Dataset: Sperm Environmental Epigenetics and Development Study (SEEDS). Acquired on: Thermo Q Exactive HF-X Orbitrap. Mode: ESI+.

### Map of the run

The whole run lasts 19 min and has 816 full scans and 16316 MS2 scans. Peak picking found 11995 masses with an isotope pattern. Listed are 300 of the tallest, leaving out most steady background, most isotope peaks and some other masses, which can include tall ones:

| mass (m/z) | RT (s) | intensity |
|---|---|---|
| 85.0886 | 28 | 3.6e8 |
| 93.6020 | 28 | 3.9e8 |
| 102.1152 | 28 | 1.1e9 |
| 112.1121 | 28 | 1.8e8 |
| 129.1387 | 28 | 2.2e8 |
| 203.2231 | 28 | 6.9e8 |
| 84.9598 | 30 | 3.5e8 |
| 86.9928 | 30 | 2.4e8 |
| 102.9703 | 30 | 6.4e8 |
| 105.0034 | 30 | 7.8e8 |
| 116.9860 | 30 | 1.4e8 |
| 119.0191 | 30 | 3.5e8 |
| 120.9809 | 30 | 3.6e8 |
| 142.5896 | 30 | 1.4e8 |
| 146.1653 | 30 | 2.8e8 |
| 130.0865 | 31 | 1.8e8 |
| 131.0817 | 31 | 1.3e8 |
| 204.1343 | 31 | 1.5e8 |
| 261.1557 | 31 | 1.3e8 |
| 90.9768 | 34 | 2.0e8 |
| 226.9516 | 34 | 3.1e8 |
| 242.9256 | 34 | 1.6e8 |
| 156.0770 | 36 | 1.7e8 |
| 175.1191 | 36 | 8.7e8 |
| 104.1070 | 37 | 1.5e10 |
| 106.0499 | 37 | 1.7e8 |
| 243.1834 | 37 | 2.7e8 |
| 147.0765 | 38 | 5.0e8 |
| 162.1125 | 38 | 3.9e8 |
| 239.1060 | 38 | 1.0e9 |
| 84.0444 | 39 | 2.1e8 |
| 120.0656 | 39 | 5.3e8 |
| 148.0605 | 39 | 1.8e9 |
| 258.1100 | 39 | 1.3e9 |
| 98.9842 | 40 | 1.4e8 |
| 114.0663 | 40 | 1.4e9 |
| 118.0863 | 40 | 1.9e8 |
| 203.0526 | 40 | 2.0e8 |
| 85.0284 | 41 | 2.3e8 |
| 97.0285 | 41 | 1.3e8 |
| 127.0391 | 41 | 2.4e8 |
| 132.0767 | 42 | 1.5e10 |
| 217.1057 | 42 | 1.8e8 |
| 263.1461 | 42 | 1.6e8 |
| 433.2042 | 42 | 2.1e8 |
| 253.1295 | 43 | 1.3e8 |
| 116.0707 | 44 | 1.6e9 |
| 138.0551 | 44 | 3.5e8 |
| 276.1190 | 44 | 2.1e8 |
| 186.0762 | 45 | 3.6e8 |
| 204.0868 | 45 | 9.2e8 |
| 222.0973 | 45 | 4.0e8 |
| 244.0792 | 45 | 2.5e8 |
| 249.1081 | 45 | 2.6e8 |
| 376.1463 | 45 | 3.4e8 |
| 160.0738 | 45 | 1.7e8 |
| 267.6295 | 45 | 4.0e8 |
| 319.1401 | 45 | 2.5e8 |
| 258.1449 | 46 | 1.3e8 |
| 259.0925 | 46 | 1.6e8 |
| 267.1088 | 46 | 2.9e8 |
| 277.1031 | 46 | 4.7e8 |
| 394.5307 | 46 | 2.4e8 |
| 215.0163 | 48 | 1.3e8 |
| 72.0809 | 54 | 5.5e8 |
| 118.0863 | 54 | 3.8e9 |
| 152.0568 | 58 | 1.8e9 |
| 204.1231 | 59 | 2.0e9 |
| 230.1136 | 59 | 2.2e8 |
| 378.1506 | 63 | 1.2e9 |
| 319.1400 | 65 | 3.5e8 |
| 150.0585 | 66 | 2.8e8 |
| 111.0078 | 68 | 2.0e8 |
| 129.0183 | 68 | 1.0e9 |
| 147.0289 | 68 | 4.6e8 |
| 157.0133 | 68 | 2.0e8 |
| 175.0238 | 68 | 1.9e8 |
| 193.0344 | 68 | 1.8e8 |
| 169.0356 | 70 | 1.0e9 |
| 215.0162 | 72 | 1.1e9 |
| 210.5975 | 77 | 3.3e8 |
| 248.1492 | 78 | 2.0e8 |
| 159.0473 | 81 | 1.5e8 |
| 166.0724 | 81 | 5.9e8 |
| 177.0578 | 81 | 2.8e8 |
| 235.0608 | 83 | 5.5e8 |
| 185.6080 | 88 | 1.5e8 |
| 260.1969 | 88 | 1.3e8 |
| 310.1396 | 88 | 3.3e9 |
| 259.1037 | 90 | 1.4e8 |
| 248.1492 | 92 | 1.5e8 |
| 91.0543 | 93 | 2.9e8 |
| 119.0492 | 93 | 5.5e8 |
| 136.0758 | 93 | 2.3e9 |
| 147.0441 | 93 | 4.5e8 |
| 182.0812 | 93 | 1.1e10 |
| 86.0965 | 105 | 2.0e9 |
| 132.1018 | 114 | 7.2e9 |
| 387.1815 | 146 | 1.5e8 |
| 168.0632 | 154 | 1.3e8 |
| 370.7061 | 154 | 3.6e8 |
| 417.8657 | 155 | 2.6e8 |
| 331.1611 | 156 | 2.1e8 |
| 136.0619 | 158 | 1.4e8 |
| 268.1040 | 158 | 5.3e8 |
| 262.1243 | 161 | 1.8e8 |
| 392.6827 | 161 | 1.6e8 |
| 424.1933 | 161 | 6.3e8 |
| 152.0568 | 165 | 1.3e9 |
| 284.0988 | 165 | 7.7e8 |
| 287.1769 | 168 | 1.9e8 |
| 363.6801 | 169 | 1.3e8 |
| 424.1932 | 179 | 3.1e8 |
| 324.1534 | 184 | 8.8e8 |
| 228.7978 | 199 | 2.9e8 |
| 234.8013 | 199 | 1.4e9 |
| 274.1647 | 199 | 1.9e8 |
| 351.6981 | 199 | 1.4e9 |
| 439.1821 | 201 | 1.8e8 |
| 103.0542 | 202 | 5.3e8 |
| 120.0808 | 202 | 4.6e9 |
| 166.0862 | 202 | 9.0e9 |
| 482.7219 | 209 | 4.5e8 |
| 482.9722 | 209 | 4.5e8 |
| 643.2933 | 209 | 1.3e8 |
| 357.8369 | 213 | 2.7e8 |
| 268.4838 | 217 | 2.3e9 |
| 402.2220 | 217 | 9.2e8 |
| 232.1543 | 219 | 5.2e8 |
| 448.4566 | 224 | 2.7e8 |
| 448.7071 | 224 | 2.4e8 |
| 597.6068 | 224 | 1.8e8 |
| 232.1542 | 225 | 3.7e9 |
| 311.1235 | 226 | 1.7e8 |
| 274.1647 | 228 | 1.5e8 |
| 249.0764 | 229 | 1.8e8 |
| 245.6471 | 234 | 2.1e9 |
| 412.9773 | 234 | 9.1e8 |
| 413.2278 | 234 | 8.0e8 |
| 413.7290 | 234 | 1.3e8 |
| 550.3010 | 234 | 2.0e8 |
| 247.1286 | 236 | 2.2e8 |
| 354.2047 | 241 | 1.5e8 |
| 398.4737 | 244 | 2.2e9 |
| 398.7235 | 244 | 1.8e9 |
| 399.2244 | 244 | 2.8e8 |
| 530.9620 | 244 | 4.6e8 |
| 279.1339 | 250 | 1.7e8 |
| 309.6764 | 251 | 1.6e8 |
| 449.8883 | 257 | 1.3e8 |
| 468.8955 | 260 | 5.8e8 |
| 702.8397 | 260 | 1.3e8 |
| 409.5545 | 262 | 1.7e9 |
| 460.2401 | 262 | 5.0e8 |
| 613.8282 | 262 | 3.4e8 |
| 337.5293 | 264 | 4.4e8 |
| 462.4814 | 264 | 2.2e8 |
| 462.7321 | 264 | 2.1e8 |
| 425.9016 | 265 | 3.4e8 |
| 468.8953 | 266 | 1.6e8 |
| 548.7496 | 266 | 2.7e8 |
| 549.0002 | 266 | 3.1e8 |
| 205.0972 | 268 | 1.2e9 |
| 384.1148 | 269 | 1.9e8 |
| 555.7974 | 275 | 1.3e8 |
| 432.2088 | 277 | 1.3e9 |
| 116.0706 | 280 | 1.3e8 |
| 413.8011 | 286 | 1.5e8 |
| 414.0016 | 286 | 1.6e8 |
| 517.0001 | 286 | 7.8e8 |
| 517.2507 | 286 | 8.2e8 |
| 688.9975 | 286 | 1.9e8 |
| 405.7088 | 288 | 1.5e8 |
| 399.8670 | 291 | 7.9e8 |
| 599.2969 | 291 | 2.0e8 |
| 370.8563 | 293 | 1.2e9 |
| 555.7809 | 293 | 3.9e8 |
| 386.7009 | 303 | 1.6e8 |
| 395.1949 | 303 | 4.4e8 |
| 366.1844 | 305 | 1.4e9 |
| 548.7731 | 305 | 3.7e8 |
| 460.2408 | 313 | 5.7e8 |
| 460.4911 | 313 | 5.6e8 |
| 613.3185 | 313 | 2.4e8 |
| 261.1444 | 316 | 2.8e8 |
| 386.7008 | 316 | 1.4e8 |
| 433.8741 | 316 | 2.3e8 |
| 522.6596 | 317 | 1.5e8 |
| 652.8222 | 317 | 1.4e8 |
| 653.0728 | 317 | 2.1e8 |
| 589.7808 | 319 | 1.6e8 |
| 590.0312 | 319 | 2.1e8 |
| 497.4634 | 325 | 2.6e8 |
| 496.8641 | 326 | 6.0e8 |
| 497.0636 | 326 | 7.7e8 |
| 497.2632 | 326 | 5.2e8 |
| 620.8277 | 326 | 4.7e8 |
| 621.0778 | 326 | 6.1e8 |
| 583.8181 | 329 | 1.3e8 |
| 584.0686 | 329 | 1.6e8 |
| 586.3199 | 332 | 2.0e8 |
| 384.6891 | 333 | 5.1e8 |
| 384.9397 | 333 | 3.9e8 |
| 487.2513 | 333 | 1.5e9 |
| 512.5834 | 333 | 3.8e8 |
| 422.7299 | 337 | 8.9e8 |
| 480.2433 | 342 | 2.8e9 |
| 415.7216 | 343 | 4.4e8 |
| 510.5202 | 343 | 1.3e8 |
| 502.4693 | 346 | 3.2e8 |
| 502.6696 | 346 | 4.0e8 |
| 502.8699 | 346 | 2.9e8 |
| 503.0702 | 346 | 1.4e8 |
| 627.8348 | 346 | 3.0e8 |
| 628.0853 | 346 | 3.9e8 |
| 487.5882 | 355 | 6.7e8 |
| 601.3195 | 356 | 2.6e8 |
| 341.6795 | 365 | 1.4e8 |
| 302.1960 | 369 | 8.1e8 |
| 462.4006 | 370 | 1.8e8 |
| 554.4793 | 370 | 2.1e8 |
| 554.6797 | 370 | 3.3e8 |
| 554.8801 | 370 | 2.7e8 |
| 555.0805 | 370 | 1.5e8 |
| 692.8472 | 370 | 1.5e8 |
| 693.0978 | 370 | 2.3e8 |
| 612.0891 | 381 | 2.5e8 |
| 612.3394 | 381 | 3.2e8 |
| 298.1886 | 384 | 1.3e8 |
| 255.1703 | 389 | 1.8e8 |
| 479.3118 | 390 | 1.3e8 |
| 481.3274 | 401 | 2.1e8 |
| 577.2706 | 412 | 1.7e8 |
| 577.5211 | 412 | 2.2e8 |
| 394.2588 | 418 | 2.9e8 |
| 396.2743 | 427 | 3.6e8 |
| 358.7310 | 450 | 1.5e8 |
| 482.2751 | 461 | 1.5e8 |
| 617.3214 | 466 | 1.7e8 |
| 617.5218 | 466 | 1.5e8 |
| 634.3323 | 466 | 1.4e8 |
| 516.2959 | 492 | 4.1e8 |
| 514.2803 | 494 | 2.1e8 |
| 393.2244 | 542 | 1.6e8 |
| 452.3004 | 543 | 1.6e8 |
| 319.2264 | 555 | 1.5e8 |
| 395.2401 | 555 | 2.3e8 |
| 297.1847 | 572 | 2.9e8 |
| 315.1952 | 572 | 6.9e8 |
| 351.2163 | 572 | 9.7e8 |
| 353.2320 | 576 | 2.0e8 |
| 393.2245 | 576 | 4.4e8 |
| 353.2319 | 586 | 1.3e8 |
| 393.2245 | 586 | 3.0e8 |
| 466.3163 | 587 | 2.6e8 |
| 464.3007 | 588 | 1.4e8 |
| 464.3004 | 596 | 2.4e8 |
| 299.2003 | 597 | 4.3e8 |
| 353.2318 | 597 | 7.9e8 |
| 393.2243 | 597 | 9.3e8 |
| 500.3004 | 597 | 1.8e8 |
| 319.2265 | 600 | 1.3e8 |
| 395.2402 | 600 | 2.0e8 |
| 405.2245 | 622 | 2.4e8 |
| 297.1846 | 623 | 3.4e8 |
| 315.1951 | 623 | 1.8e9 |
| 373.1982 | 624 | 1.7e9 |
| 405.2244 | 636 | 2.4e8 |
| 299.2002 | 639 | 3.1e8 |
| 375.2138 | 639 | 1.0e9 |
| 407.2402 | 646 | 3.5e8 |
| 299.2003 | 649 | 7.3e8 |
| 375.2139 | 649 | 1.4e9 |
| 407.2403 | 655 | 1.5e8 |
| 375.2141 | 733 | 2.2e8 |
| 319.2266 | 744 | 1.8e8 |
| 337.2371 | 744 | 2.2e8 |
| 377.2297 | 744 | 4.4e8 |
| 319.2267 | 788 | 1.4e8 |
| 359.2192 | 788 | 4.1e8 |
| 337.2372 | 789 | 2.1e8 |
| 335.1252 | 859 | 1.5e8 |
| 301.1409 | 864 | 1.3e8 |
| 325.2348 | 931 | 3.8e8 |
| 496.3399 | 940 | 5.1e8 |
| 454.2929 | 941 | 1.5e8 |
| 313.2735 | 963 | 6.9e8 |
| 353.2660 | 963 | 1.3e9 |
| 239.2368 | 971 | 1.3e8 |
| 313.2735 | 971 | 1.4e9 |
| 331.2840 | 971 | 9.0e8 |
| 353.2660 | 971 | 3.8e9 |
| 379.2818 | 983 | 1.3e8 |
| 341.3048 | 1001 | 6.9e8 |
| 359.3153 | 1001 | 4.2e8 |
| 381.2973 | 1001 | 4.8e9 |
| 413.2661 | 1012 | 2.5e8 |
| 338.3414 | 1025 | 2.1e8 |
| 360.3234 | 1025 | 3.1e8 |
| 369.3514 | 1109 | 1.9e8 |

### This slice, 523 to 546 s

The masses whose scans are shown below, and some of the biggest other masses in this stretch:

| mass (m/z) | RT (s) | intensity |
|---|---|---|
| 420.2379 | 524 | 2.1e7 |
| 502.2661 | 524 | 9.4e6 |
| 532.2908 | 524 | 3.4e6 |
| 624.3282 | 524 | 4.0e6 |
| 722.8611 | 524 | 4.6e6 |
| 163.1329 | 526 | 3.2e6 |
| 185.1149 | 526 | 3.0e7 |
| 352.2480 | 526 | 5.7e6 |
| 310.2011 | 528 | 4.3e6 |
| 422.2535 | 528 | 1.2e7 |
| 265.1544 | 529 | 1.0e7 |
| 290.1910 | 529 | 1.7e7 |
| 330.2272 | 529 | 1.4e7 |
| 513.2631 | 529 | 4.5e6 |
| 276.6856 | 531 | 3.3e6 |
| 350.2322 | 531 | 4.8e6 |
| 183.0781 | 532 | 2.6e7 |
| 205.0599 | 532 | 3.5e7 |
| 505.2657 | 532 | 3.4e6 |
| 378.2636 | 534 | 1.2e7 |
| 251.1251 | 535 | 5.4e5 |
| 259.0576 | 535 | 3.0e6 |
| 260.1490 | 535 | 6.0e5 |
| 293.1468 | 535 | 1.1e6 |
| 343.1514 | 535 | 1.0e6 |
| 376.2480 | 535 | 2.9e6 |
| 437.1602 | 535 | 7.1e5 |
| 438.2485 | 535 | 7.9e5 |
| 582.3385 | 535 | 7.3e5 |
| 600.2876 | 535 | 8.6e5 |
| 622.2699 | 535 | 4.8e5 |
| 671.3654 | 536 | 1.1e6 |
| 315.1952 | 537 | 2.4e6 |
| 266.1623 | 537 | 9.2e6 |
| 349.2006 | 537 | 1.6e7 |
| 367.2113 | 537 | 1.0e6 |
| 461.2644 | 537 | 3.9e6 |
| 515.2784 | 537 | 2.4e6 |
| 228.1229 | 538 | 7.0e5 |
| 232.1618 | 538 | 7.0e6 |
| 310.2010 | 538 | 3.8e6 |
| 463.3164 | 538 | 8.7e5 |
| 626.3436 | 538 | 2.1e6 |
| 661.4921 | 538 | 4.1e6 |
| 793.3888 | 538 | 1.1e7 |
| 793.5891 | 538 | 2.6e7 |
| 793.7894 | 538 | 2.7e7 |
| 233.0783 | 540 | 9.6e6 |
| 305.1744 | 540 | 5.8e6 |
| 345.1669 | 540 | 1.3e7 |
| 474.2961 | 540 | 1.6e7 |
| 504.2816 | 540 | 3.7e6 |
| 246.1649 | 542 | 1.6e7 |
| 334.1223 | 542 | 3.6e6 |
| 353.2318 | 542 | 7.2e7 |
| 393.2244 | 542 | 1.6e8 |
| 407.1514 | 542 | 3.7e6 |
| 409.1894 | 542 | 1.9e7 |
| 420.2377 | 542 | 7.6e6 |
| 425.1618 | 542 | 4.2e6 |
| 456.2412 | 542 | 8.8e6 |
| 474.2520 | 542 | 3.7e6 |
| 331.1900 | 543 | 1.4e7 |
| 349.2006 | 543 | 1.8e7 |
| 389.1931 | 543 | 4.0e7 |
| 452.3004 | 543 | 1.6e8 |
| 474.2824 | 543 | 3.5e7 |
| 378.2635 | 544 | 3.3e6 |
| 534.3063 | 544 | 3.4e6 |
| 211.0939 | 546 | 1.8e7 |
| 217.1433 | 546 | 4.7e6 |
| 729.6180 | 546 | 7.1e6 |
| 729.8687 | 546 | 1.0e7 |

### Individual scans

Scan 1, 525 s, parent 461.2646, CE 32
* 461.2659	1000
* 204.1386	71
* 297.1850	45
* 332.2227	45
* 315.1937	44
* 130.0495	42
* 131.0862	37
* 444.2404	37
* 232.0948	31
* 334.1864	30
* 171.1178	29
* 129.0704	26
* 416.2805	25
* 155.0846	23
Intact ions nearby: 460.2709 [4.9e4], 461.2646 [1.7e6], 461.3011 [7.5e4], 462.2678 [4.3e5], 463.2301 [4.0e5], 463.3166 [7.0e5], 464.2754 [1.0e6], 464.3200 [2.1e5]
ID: Likely formula C25H36N2O6 ([M+H]+, ion C25H37N2O6+).
Possible structures for C25H36N2O6 [M+H]+ (probability): Platencin A5, C=C1CC23C=CC(=O)C(C)(CCCC(C)C(=O)NC(CCC(N)=O)C(=O)O)C2CC1CC3O 20% | NC(=O)CCC(NC(=O)CCCC=CCC1C=CC(=O)C1=CC=CCCCCCO)C(=O)O (in silico) 3% | other 77%
Fragment ions: 461.2659 C25H37N2O6+ precursor | 332.2227 C20H30NO3+ | 297.1850 C20H25O2+ | 204.1386 C13H18NO+ | 171.1178 C13H15+ | 131.0862 C10H11+ | 130.0495 C5H8NO3+ | 129.0704 C10H9+

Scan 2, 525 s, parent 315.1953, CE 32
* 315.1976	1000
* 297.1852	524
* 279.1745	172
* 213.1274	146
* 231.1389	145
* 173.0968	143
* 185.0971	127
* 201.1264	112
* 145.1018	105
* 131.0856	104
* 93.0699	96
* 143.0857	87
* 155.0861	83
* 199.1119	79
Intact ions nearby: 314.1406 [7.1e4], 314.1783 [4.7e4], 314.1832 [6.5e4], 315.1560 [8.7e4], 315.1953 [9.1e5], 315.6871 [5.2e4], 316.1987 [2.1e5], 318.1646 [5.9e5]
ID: Composition C20H27O3+; not identified further.
Fragment ions: 315.1976 C20H27O3+ precursor | 297.1852 C20H25O2+ | 279.1745 C20H23O+ | 231.1389 C15H19O2+ | 213.1274 C15H17O+ | 199.1119 C14H15O+ | 185.0971 C13H13O+ | 173.0968 C12H13O+ | 155.0861 C12H11+ | 145.1018 C11H13+ | 143.0857 C11H11+ | 131.0856 C10H11+ | 93.0699 C7H9+

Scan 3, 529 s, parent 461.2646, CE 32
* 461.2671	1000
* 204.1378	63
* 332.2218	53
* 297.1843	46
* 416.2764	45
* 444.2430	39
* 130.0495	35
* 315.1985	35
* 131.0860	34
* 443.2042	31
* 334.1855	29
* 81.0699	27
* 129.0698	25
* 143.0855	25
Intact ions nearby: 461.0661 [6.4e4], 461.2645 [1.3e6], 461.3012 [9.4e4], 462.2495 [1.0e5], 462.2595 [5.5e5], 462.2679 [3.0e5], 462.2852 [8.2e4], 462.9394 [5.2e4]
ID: Likely formula C25H36N2O6 ([M+H]+, ion C25H37N2O6+).
Possible structures for C25H36N2O6 [M+H]+ (probability): Platencin A5, C=C1CC23C=CC(=O)C(C)(CCCC(C)C(=O)NC(CCC(N)=O)C(=O)O)C2CC1CC3O 19% | NC(=O)CCC(NC(=O)CCCC=CCC1C=CC(=O)C1=CC=CCCCCCO)C(=O)O (in silico) 3% | other 78%
Fragment ions: 461.2671 C25H37N2O6+ precursor | 332.2218 C20H30NO3+ | 315.1985 C23H25N+• | 297.1843 C20H25O2+ | 204.1378 C13H18NO+ | 143.0855 C11H11+ | 131.0860 C10H11+ | 130.0495 C5H8NO3+ | 129.0698 C10H9+ | 81.0699 C6H9+

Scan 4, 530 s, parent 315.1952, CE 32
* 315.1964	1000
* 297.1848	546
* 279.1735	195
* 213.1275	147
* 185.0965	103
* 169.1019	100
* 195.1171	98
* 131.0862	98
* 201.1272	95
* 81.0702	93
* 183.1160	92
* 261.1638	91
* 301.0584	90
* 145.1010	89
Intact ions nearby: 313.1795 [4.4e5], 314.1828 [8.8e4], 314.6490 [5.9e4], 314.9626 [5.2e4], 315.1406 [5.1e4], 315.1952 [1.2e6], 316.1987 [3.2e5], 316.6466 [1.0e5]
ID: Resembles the [M+H-H2O]+ spectrum of prostaglandin J2 (CCCCCC(O)C=CC1=C(C=CCCCCC(=O)O)CCC1=O, m/z 317.2111); the precursor differs by -H2. Ion formula C20H27O3+. The link is tentative.
Fragment ions: 315.1964 C20H27O3+ precursor | 297.1848 C20H25O2+ | 279.1735 C20H23O+ | 213.1275 C15H17O+ | 201.1272 C14H17O+ | 195.1171 C15H15+ | 185.0965 C13H13O+ | 183.1160 C14H15+ | 169.1019 C13H13+ | 145.1010 C11H13+ | 131.0862 C10H11+ | 81.0702 C6H9+

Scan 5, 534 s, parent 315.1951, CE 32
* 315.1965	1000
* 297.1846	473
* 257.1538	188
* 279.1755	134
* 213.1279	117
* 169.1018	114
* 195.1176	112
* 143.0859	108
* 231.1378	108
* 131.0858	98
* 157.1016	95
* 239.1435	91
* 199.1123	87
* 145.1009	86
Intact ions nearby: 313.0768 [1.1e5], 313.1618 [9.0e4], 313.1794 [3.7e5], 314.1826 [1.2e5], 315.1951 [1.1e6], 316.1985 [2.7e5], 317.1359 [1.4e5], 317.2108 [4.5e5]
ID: Composition C20H27O3+; not identified further.
Fragment ions: 315.1965 C20H27O3+ precursor | 297.1846 C20H25O2+ | 279.1755 C20H23O+ | 257.1538 C17H21O2+ | 239.1435 C17H19O+ | 231.1378 C15H19O2+ | 213.1279 C15H17O+ | 199.1123 C14H15O+ | 195.1176 C15H15+ | 169.1018 C13H13+ | 157.1016 C12H13+ | 145.1009 C11H13+ | 143.0859 C11H11+ | 131.0858 C10H11+

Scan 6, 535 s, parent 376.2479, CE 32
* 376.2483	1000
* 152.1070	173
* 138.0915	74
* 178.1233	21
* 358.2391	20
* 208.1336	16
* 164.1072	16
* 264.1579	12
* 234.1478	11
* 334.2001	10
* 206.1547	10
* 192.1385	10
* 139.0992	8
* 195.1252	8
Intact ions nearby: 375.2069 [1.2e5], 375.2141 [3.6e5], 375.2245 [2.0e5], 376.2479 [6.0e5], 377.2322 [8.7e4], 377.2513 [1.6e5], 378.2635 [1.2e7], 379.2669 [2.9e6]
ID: Composition C22H34NO4+; not identified further.
Fragment ions: 376.2483 C22H34NO4+ precursor | 358.2391 C22H32NO3+ | 208.1336 C12H18NO2+ | 206.1547 C13H20NO+ | 192.1385 C12H18NO+ | 178.1233 C11H16NO+ | 164.1072 C10H14NO+ | 152.1070 C9H14NO+ | 138.0915 C8H12NO+

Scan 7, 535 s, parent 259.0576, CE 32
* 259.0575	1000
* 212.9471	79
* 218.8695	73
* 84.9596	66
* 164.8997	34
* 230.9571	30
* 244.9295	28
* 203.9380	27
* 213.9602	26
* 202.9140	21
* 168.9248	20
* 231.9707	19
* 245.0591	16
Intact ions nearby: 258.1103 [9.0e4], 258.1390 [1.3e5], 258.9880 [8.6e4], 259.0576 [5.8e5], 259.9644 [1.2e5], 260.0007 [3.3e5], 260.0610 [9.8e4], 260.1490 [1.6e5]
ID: Reads as inorganic or metal-containing ion.

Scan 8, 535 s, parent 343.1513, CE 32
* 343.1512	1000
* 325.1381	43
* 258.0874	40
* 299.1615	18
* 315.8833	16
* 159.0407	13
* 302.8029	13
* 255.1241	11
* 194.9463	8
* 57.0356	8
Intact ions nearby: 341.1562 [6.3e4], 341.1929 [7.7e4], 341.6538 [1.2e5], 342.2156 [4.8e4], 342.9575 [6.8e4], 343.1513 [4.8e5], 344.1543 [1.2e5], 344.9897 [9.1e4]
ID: Tentative composition C18H24NaO5+. This scan alone may not settle the call.

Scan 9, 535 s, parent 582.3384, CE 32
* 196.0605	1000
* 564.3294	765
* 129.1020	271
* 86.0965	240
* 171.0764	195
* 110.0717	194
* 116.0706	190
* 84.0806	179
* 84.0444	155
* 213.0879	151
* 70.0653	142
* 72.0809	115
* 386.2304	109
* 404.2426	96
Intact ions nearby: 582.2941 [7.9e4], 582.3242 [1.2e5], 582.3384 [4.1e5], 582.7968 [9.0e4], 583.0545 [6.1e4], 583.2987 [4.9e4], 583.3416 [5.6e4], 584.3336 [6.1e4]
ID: Formula candidates: C29H48N3O9+, score 0.85. Top candidate: [M+H]+ of C29H47N3O9. Assuming C29H48N3O9+: fragments: 564.3294 C29H46N3O8+, 404.2426 C23H34NO5+, 213.0879 C9H13N2O4+, 196.0605 C9H10NO4+, 171.0764 C7H11N2O3+, 129.1020 C6H13N2O+, 116.0706 C5H10NO2+, 110.0717 C5H8N3+, 86.0965 C5H12N+, 84.0806 C5H10N+, 84.0444 C4H6NO+, 72.0809 C4H10N+, 70.0653 C4H8N+. Neutral losses: H2O to 564.3294.

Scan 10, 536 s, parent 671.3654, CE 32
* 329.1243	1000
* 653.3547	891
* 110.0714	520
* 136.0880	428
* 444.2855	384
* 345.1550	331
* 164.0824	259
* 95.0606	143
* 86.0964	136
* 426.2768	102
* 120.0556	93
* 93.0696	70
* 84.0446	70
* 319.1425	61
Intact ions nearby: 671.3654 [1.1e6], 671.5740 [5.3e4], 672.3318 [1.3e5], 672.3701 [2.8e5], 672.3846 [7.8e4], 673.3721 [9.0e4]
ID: Formula candidates: C35H51N4O9+, score 0.39. Neutral losses: H2O to 653.3547. Low-mass fragments fit 120.0556 C6H6N3+, 110.0714 C5H8N3+, 95.0606 C5H7N2+, 93.0696 C7H9+, 86.0964 C5H12N+, 84.0446 C4H6NO+. Often a marker: 110.0714 (histidine immonium); isomers are possible.

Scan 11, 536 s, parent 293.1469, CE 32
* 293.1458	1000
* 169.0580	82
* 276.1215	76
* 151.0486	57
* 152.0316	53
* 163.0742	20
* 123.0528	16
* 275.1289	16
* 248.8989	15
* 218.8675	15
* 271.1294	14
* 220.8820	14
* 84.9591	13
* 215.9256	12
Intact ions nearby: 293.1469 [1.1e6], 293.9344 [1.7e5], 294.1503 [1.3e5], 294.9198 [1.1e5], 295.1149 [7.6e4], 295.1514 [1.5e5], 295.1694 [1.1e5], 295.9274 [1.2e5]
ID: A weak lead: FA 8:1 amide of glutamine, C13H22N2O4, [M+Na]+. This scan alone may not settle the call.
Fragment ions: 293.1458 C13H22N2NaO4+ precursor | 276.1215 C13H19NNaO4+ | 169.0580 C5H10N2NaO3+ | 152.0316 C5H7NNaO3+ | 151.0486 C5H8N2NaO2+ | 123.0528 C4H8N2NaO+

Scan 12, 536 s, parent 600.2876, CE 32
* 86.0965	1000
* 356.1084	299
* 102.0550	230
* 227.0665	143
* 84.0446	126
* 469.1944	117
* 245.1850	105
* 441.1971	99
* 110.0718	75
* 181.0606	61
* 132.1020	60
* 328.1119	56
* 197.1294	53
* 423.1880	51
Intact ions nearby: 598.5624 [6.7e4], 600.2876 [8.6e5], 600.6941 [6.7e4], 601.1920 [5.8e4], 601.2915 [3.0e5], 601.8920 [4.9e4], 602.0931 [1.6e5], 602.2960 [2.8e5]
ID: Likely formula C26H41N5O11 ([M+H]+, ion C26H42N5O11+).
Fragment ions: 469.1944 C20H29N4O9+ | 441.1971 C19H29N4O8+ | 356.1084 C14H18N3O8+ | 227.0665 C9H11N2O5+ | 197.1294 C10H17N2O2+ | 181.0606 C8H9N2O3+ | 132.1020 C6H14NO2+ | 110.0718 C5H8N3+ | 102.0550 C4H8NO2+ | 86.0965 C5H12N+ | 84.0446 C4H6NO+

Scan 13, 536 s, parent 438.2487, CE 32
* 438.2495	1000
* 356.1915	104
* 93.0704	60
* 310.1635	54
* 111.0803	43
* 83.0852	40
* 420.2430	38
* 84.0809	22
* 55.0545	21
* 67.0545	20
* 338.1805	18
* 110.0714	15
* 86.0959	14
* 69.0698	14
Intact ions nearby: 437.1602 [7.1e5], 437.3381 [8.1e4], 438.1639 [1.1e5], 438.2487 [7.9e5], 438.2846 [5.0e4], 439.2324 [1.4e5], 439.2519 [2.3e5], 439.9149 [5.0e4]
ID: Tentative composition C23H36NO7+. This ion alone may not settle the call.
Fragment ions: 438.2495 C23H36NO7+ precursor | 111.0803 C7H11O+ | 93.0704 C7H9+ | 86.0959 C5H12N+ | 84.0809 C5H10N+ | 83.0852 C6H11+ | 69.0698 C5H9+ | 67.0545 C5H7+ | 55.0545 C4H7+

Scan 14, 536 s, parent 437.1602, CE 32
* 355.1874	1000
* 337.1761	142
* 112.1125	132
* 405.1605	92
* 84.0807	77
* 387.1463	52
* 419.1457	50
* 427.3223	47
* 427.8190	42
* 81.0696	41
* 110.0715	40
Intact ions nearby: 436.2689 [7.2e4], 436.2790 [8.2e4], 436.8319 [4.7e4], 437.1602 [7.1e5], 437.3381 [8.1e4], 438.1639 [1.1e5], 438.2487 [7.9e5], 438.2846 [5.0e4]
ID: Likely formula C20H30O7S ([M+Na]+, ion C20H30NaO7S+). This scan alone may not settle the call.
Fragment ions: 355.1874 C20H28NaO4+ | 81.0696 C6H9+

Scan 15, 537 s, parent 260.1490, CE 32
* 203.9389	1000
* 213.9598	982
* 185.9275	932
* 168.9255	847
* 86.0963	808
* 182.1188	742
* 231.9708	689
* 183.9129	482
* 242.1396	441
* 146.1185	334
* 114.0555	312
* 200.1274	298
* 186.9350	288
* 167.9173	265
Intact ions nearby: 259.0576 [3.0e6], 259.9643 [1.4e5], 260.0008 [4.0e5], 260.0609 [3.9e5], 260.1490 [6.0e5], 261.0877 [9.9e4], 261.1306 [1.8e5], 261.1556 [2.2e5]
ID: Tentative composition C12H22NO5+. Some main peaks are unassigned, so the spectrum may be mixed. The spectrum may be mixed.

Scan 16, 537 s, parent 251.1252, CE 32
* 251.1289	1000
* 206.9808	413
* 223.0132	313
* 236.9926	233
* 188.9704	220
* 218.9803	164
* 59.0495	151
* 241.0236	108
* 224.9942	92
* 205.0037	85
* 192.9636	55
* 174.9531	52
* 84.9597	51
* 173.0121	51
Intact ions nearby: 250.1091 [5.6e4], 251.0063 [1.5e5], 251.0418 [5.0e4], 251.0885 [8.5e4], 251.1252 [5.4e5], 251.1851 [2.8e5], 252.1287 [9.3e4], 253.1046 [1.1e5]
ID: Low-mass fragments fit 59.0495 C3H7O+. The spectrum may be mixed.

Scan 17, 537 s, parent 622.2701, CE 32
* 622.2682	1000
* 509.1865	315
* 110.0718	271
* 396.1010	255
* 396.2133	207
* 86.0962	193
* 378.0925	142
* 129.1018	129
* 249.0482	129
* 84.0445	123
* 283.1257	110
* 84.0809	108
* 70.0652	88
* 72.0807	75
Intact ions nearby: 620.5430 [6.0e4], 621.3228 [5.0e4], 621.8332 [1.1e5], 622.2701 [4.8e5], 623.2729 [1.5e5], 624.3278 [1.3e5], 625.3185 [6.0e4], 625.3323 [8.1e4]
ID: Appears at about the same time as scan 12, and the two masses fit one molecule, C26H41N5O11, as [M+H]+ there and [M+Na]+ here. The ion is then C26H41N5NaO11+.
Fragment ions: 622.2682 C26H41N5NaO11+ precursor | 396.2133 C19H30N3O6+ | 249.0482 C9H10N2NaO5+ | 129.1018 C6H13N2O+ | 110.0718 C5H8N3+ | 86.0962 C5H12N+ | 84.0809 C5H10N+ | 84.0445 C4H6NO+ | 72.0807 C4H10N+ | 70.0652 C4H8N+

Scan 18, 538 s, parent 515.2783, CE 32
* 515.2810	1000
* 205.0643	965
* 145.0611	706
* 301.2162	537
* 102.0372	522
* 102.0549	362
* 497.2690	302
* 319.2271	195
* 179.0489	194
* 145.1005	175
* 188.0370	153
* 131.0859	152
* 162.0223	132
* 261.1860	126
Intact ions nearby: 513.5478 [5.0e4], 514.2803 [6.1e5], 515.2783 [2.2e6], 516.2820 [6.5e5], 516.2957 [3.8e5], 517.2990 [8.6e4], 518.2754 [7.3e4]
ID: Tentative composition C25H43N2O7S+. Likely class: Carboxylic acids and derivatives.
Fragment ions: 515.2810 C25H43N2O7S+ precursor | 497.2690 C25H41N2O6S+ | 319.2271 C20H31O3+ | 301.2162 C20H29O2+ | 261.1860 C17H25O2+ | 162.0223 C5H8NO3S+ | 145.1005 C11H13+ | 145.0611 C5H9N2O3+ | 131.0859 C10H11+ | 102.0549 C4H8NO2+ | 102.0372 C4H8NS+

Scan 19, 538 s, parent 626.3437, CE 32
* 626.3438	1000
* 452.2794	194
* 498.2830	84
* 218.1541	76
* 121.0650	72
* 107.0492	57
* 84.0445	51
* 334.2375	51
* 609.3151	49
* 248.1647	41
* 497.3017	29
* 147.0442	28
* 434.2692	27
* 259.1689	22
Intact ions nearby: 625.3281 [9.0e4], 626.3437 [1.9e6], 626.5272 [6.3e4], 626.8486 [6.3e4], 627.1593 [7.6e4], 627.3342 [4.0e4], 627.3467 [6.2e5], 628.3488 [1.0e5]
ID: Neutral losses: C5H7NO3 to 497.3017. Low-mass fragments fit 121.0650 C8H9O+, 107.0492 C7H7O+, 84.0445 C4H6NO+. Often a marker: 84.0445 (glutamate or glutamine fragment); isomers are possible.

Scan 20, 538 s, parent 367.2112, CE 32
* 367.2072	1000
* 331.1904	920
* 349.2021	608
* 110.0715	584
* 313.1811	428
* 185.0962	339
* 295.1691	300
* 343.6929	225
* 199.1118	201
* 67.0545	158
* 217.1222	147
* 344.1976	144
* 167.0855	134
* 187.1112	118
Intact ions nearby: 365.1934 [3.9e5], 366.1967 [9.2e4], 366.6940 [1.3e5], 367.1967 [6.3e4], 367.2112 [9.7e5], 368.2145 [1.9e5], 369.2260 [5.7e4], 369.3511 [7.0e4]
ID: Neutral losses: H2O to 349.2021, 2 H2O to 331.1904. Low-mass fragments fit 110.0715 C5H8N3+, 67.0545 C5H7+. Often a marker: 110.0715 (histidine immonium); isomers are possible.

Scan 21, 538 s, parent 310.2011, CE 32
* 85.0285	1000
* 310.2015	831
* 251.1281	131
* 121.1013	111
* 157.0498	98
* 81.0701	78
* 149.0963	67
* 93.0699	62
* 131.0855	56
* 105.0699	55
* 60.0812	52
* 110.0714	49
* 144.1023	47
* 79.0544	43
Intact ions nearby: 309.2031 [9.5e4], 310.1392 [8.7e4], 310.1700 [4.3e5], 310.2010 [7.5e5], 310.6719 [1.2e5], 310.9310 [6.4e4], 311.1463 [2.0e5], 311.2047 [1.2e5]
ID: Lipid: CAR 10:3 (C17H27NO4, [M+H]+).
Fragment ions: 310.2015 C17H28NO4+ precursor | 251.1281 C14H19O4+ | 157.0498 C7H9O4+ | 149.0963 C10H13O+ | 144.1023 C7H14NO2+ | 131.0855 C10H11+ | 121.1013 C9H13+ | 105.0699 C8H9+ | 93.0699 C7H9+ | 85.0285 C4H5O2+ | 81.0701 C6H9+ | 79.0544 C6H7+ | 60.0812 C3H10N+

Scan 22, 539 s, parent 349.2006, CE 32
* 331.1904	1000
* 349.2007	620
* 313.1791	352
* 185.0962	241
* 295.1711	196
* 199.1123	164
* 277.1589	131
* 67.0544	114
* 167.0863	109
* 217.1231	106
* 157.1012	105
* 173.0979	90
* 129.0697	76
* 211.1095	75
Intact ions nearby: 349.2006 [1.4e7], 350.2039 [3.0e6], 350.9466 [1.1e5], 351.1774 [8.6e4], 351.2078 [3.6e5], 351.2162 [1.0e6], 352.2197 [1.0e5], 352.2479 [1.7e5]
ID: Composition C20H29O5+; not identified further.
Fragment ions: 349.2007 C20H29O5+ precursor | 331.1904 C20H27O4+ | 313.1791 C20H25O3+ | 277.1589 C20H21O+ | 217.1231 C14H17O2+ | 199.1123 C14H15O+ | 185.0962 C13H13O+ | 167.0863 C13H11+ | 157.1012 C12H13+ | 129.0697 C10H9+ | 67.0544 C5H7+

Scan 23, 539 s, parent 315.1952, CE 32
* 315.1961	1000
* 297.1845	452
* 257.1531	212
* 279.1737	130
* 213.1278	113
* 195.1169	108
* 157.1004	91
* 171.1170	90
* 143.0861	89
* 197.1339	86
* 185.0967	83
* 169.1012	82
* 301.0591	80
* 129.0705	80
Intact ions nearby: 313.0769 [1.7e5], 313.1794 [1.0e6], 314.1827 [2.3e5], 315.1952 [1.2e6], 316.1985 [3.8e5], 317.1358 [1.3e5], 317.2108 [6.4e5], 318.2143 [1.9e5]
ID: Composition C20H27O3+; not identified further.
Fragment ions: 315.1961 C20H27O3+ precursor | 297.1845 C20H25O2+ | 279.1737 C20H23O+ | 257.1531 C17H21O2+ | 213.1278 C15H17O+ | 195.1169 C15H15+ | 185.0967 C13H13O+ | 171.1170 C13H15+ | 169.1012 C13H13+ | 157.1004 C12H13+ | 143.0861 C11H11+ | 129.0705 C10H9+

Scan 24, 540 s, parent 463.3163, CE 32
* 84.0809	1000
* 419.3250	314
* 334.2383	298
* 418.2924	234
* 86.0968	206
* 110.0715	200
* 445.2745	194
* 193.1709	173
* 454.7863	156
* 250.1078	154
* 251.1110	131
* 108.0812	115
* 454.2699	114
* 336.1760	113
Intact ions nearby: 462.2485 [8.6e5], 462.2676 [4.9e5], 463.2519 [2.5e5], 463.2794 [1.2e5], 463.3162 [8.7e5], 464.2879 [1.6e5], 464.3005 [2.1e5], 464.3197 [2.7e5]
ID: Tentative composition C26H43N2O5+. This scan alone may not settle the call.
Fragment ions: 334.2383 C20H32NO3+ | 250.1078 C13H16NO4+ | 193.1709 C12H21N2+ | 108.0812 C7H10N+ | 86.0968 C5H12N+ | 84.0809 C5H10N+

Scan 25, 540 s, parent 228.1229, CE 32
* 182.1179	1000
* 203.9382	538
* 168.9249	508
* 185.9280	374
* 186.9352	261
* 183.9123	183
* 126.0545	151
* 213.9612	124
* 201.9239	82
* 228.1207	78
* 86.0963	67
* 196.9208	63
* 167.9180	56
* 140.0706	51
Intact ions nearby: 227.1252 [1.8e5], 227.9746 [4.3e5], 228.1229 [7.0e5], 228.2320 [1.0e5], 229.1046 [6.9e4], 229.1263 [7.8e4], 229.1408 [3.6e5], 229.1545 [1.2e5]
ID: Tentative composition C11H18NO4+. Some main peaks are unassigned, so the spectrum may be mixed.

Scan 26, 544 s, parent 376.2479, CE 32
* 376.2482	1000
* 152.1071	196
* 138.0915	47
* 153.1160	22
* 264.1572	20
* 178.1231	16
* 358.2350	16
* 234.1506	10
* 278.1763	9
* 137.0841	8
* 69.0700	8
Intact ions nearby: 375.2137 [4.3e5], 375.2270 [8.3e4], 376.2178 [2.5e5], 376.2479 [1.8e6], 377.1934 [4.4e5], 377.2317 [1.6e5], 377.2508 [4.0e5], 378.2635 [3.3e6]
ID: Likely formula C22H33NO4 ([M+H]+, ion C22H34NO4+).
Fragment ions: 376.2482 C22H34NO4+ precursor | 278.1763 C16H24NO3+ | 178.1231 C11H16NO+ | 152.1071 C9H14NO+ | 138.0915 C8H12NO+ | 69.0700 C5H9+

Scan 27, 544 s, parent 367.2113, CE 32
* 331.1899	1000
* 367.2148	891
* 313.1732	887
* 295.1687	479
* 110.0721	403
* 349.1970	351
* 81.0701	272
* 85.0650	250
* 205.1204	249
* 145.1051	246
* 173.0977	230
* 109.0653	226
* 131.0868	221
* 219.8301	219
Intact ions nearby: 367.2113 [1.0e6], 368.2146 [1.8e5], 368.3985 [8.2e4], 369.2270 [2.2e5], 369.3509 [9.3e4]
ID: Neutral losses: 2 H2O to 331.1899. Low-mass fragments fit 109.0653 C7H9O+, 85.0650 C5H9O+, 81.0701 C6H9+.

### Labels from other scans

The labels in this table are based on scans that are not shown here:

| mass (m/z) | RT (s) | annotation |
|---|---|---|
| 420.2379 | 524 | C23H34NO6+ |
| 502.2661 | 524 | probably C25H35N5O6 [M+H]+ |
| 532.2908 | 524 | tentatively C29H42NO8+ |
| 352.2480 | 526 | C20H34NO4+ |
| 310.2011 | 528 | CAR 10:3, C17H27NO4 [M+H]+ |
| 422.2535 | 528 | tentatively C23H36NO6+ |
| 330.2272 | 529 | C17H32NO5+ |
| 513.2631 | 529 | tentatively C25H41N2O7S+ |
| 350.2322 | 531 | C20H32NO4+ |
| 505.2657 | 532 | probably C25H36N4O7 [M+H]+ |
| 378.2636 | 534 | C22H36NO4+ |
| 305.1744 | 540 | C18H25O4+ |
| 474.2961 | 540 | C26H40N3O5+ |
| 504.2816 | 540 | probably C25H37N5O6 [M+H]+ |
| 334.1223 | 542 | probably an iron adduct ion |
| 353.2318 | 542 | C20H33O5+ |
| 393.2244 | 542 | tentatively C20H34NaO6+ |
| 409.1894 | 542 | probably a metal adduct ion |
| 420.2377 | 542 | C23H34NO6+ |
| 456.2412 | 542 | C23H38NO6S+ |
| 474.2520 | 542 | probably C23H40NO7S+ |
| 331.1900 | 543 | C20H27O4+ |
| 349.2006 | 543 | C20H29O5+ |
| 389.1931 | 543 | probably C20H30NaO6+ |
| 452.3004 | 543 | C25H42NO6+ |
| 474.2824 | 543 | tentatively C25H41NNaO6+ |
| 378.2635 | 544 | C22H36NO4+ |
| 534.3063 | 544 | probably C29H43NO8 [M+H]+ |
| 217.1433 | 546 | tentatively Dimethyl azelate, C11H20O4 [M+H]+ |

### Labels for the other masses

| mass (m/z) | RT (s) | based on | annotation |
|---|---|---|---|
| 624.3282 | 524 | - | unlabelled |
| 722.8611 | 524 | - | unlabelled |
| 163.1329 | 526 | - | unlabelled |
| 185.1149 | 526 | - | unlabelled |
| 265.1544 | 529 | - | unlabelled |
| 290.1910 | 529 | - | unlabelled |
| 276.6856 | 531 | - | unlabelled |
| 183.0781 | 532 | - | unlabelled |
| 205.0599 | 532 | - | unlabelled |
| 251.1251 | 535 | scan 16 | unlabelled |
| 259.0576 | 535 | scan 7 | probably an inorganic or metal-containing ion |
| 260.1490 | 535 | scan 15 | tentatively C12H22NO5+ (the spectrum may be mixed) |
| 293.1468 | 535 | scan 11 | tentatively FA 8:1 amide of glutamine, C13H22N2O4 [M+Na]+ |
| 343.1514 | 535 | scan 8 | tentatively C18H24NaO5+ |
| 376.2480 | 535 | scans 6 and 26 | probably C22H33NO4 [M+H]+ |
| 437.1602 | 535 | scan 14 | probably C20H30O7S [M+Na]+ |
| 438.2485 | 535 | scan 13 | tentatively C23H36NO7+ |
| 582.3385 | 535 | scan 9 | unlabelled |
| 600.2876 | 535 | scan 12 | probably C26H41N5O11 [M+H]+ |
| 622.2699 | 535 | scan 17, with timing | probably [M+Na]+ of the molecule that gives 600.2876 (C26H41N5O11) |
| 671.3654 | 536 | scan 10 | unlabelled |
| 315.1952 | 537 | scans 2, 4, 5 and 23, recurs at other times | C20H27O3+ (perhaps background, or a peak's tail) |
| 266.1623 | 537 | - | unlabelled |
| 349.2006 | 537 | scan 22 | C20H29O5+ |
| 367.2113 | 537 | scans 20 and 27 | unlabelled |
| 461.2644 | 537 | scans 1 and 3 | probably C25H36N2O6 [M+H]+ |
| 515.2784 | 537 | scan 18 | tentatively C25H43N2O7S+ |
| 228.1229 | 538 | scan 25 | tentatively C11H18NO4+ (the spectrum may be mixed) |
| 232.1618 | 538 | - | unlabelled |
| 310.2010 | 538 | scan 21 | CAR 10:3, C17H27NO4 [M+H]+ |
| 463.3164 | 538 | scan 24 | tentatively C26H43N2O5+ |
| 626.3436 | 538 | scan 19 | unlabelled |
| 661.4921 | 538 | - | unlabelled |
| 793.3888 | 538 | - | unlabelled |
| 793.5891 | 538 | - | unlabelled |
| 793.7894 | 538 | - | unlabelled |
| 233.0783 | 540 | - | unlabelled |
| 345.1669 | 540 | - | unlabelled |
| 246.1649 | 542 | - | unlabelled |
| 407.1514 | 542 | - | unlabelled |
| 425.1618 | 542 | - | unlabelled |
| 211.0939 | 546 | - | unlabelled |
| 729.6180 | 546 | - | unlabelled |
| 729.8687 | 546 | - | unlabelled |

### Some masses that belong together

- At 535 s, 2 masses probably come from one molecule, C26H41N5O11: 600.2876 [M+H]+ and 622.2699 [M+Na]+.